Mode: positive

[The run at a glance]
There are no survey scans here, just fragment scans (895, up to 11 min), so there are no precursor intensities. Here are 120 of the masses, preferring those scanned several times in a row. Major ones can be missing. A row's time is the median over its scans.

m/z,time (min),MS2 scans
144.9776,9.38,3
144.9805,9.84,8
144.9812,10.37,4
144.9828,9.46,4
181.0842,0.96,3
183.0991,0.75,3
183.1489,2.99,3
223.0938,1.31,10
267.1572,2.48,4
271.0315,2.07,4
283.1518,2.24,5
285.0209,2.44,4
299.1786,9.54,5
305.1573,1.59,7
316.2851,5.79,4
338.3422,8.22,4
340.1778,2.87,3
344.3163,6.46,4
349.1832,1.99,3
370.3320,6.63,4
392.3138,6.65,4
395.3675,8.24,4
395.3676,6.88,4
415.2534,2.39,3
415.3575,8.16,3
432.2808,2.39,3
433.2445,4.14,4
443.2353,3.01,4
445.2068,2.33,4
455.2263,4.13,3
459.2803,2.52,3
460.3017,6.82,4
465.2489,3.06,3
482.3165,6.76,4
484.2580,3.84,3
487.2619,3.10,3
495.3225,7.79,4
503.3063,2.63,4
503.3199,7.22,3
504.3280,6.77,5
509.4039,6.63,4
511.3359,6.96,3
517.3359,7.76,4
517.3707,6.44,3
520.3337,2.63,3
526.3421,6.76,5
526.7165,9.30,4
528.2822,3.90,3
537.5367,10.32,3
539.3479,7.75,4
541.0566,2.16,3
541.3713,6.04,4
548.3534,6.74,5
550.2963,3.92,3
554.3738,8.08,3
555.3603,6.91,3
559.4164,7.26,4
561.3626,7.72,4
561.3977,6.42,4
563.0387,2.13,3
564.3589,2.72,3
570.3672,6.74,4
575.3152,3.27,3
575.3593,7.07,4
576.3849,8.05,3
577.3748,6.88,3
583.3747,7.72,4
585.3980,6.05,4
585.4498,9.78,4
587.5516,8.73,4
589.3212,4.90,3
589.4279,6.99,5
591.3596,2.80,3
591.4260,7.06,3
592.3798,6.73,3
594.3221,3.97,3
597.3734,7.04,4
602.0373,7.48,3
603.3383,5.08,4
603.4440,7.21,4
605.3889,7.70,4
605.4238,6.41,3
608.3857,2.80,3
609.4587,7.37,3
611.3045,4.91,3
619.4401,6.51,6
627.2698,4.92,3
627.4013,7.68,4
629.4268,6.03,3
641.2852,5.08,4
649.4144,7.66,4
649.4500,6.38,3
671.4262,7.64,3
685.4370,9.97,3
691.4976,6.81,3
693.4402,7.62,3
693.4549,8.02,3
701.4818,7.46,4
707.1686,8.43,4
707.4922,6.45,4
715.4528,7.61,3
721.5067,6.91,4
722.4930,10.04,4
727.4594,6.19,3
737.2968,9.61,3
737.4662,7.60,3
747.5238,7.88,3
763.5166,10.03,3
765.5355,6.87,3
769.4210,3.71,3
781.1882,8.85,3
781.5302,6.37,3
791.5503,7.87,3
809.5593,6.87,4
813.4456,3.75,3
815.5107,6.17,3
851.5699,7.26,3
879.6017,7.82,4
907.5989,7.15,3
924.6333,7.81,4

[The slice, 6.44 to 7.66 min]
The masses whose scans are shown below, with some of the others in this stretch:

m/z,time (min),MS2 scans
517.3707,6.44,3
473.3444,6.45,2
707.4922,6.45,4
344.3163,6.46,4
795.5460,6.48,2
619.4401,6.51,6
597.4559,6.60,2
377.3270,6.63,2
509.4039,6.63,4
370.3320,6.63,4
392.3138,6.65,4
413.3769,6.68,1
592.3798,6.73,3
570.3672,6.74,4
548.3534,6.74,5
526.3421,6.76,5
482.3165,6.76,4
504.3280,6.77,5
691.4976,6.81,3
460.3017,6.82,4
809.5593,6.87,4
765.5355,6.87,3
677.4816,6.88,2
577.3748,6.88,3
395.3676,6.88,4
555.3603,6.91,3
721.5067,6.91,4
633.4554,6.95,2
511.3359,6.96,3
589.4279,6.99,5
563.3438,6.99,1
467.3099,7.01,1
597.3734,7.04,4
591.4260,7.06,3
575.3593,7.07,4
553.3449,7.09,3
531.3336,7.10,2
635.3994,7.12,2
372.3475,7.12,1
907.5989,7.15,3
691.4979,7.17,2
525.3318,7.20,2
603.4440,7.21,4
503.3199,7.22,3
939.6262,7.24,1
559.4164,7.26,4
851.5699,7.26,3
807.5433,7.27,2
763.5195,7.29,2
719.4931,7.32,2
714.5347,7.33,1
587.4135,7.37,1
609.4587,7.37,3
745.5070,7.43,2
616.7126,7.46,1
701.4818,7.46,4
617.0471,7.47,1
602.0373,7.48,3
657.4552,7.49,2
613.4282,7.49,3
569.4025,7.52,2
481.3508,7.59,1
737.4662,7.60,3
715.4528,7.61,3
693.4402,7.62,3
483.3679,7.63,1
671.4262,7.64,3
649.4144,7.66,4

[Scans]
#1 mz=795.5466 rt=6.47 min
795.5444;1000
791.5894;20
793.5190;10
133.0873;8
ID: Tentative composition C39H80NaO14+. This ion alone may not settle the call.

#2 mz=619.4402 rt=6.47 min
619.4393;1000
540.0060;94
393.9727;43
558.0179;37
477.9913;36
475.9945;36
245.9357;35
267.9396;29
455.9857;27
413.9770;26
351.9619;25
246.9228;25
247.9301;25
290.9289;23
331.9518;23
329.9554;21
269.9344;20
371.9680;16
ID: Tentative composition C31H64NaO10+. This ion alone may not settle the call.

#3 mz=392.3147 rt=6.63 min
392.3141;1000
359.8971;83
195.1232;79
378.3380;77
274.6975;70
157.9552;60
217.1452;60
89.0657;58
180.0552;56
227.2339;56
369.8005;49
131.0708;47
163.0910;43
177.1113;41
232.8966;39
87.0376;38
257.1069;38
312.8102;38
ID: Tentative composition C24H42NO3+. This scan alone may not settle the call.

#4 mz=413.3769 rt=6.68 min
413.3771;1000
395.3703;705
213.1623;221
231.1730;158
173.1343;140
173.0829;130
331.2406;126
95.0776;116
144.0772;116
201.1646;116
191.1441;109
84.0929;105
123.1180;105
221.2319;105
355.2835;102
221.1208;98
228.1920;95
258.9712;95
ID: Tentative composition C29H49O+.

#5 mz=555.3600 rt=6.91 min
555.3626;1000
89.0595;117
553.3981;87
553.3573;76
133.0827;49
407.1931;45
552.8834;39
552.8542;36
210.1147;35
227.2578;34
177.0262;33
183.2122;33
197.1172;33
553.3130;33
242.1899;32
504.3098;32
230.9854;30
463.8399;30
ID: Small ions: 89.0595 C4H9O2+.

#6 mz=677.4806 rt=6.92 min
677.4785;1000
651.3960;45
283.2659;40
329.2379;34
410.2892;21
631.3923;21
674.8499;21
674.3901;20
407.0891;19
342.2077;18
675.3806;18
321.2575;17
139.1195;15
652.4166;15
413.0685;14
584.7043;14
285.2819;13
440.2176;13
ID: Tentative composition C34H70NaO11+. This ion alone may not settle the call.

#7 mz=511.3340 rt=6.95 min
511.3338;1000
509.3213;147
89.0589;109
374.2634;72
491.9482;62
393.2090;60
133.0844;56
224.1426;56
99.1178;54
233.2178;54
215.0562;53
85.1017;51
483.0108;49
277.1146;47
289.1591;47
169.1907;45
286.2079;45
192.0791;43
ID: Small ions: 89.0589 C4H9O2+, 85.1017 C6H13+.

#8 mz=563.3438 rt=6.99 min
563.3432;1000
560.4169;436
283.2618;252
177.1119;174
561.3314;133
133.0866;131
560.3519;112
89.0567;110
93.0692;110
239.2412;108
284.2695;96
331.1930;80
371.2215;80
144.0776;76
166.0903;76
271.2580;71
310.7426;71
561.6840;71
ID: Small ions: 93.0692 C7H9+.

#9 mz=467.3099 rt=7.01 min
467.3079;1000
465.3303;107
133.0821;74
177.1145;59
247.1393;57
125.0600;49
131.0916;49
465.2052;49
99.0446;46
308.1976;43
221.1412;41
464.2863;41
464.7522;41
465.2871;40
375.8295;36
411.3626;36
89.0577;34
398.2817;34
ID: Small ions: 125.0600 C7H9O2+, 99.0446 C5H7O2+.

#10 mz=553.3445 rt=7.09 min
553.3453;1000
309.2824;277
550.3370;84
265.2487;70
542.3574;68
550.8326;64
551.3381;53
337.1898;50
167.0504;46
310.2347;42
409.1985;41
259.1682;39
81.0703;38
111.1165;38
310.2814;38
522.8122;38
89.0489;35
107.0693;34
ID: Small ions: 111.1165 C8H15+, 107.0693 C4H11O3+, 81.0703 C6H9+.

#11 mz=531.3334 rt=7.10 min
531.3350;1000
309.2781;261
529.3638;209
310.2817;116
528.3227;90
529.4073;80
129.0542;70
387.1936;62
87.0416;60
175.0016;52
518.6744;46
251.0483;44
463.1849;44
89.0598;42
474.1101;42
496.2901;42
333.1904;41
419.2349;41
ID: Small ions: 89.0598 C4H9O2+.

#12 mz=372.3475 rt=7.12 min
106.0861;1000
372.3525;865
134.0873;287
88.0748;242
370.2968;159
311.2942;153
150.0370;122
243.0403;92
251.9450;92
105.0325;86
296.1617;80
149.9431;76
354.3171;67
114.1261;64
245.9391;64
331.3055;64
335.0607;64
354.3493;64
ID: Formula candidates: C22H46NO3+, score 0.33. Small ions: 106.0861 C4H12NO2+, 88.0748 C4H10NO+.

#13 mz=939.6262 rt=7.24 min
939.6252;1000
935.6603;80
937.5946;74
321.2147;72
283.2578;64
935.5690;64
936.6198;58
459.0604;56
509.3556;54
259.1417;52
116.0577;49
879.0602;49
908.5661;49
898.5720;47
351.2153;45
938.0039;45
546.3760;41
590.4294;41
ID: Tentative composition C46H92NaO17+. This scan alone may not settle the call.

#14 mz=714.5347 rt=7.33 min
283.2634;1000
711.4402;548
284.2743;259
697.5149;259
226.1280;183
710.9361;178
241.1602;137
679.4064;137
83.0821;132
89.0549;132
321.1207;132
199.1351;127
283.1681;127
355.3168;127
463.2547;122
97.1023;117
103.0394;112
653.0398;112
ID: Composition C36H76NO12+; not identified further. This scan alone may not settle the call.

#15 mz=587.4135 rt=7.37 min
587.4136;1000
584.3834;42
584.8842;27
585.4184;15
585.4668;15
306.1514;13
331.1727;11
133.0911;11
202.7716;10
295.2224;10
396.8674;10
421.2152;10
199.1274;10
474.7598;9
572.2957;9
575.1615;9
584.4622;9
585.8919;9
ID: Tentative composition C30H60NaO9+. This scan alone may not settle the call.

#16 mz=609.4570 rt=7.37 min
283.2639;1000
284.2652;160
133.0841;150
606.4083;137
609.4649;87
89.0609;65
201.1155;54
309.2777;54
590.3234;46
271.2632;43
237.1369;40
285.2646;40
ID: Tentative composition C32H65O10+. This scan alone may not settle the call. (p = 0.81).
Possible structures for C32H64O10 [M+H]+ (probability):
15% CCCCCCCCCCCCCCCC(=O)OCCOCCOCCOCCOCCOCCOCCOCCO
85% not listed
Assigned peaks:
271.2632 C17H35O2+
283.2639 C18H35O2+
309.2777 C20H37O2+

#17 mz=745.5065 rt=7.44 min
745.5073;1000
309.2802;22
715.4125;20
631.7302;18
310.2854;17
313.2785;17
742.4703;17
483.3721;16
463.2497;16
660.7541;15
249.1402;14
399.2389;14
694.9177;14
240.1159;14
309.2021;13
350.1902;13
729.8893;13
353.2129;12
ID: Composition C38H74NaO12+; not identified further. This scan alone may not settle the call.

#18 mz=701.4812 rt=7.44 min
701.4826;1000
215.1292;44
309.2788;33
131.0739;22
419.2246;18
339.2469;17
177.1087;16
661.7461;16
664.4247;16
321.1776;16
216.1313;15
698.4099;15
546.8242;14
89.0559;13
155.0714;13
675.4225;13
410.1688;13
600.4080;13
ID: Tentative composition C36H70NaO11+. This scan alone may not settle the call.

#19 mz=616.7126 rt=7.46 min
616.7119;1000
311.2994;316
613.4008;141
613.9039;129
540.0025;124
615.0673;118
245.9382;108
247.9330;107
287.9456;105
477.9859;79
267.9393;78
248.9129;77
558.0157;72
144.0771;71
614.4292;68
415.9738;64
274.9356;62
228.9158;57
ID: Reads as inorganic or metal-containing ion. (p = 0.65)

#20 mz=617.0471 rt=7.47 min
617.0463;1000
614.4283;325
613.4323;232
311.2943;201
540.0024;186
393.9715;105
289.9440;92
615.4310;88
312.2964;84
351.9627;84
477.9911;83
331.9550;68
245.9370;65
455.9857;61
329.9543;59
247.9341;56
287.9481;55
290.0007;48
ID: Reads as inorganic or metal-containing ion. This scan alone may not settle the call. (p = 0.78)

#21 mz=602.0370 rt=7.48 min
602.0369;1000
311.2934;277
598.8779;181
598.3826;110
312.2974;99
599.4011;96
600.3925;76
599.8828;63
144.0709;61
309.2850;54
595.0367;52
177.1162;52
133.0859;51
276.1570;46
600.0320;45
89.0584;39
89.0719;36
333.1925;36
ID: Small ions: 133.0859 C6H13O3+.

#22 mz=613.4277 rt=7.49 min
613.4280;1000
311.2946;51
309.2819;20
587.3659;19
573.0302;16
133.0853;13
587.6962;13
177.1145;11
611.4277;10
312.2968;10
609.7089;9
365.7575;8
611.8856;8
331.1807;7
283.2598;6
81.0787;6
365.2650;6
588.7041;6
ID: Composition C32H62NaO9+; not identified further. This scan alone may not settle the call.

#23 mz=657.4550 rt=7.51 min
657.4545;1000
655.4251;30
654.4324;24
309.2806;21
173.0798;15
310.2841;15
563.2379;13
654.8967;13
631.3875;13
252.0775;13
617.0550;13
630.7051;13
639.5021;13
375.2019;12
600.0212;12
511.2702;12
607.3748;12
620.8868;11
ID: Tentative composition C34H66NaO10+. This scan alone may not settle the call.

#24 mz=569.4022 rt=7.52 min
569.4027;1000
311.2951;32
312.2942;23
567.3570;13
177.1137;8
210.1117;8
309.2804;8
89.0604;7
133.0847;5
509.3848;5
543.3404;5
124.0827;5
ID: Tentative composition C30H58NaO8+. This scan alone may not settle the call.

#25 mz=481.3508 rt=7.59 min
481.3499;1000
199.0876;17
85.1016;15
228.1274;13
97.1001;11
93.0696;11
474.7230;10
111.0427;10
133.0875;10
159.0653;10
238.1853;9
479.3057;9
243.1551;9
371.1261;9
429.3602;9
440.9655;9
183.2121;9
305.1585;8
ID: Tentative composition C26H50NaO6+. This ion alone may not settle the call.

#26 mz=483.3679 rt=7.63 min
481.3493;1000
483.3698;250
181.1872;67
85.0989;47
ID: Tentative composition C28H51O6+. This scan alone may not settle the call.

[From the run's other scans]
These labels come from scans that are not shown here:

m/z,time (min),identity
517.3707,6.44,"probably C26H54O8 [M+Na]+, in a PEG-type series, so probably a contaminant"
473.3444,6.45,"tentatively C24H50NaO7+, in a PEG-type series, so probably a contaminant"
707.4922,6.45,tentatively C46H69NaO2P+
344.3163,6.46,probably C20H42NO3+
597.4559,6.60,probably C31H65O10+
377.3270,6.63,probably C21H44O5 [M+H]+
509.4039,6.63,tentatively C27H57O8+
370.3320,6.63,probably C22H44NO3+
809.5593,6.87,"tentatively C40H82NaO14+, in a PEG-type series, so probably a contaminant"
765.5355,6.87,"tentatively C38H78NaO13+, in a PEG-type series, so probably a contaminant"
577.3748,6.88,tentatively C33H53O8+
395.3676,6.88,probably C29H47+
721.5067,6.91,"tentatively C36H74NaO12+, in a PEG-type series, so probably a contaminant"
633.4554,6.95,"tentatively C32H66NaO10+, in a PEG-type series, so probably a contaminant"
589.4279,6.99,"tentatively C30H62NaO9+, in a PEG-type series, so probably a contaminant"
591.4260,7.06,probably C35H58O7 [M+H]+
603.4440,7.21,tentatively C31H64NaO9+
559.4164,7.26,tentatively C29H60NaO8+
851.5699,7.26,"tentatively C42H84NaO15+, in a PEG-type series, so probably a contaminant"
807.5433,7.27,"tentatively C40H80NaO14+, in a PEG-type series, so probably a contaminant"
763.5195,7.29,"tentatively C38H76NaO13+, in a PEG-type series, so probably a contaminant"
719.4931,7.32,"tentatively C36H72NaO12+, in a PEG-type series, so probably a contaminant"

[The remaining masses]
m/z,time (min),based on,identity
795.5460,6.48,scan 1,tentatively C39H80NaO14+
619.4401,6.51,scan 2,tentatively C31H64NaO10+
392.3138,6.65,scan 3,tentatively C24H42NO3+
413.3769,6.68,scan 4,tentatively C29H49O+
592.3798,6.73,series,"probably an ethoxylated polymer, in a series 44.026 Da apart in neutral mass"
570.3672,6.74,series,"probably an ethoxylated polymer, in a series 44.026 Da apart in neutral mass"
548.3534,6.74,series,"probably an ethoxylated polymer, in a series 44.026 Da apart in neutral mass"
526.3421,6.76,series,"probably an ethoxylated polymer, in a series 44.026 Da apart in neutral mass"
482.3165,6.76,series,"probably an ethoxylated polymer, in a series 44.026 Da apart in neutral mass"
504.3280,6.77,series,"probably an ethoxylated polymer, in a series 44.026 Da apart in neutral mass"
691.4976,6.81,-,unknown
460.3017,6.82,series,"probably an ethoxylated polymer, in a series 44.026 Da apart in neutral mass"
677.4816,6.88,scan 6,"tentatively C34H70NaO11+, in a PEG-type series, so probably a contaminant"
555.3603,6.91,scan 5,unknown
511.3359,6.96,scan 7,unknown
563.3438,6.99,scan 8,unknown
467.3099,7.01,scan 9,unknown
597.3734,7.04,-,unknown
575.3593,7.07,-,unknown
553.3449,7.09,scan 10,unknown
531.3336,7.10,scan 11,unknown
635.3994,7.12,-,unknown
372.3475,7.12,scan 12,unknown
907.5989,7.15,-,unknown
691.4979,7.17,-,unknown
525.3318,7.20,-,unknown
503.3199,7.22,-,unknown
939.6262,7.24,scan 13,"tentatively C46H92NaO17+, in a PEG-type series, so probably a contaminant"
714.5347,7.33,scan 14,probably C36H76NO12+
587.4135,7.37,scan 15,tentatively C30H60NaO9+
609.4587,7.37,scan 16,tentatively C32H65O10+
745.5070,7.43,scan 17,probably C38H74NaO12+
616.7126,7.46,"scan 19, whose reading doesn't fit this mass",unknown
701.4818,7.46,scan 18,tentatively C36H70NaO11+
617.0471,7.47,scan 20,probably an inorganic or metal-containing ion
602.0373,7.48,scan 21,unknown
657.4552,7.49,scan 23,tentatively C34H66NaO10+
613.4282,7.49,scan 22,probably C32H62NaO9+
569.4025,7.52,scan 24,tentatively C30H58NaO8+
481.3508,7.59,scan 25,tentatively C26H50NaO6+
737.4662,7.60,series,"probably an ethoxylated polymer, in a series 44.026 Da apart in neutral mass"
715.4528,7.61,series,"probably an ethoxylated polymer, in a series 44.026 Da apart in neutral mass"
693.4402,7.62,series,"probably an ethoxylated polymer, in a series 44.026 Da apart in neutral mass"
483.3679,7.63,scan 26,tentatively C28H51O6+
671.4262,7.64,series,"probably an ethoxylated polymer, in a series 44.026 Da apart in neutral mass"
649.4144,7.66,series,"probably an ethoxylated polymer, in a series 44.026 Da apart in neutral mass"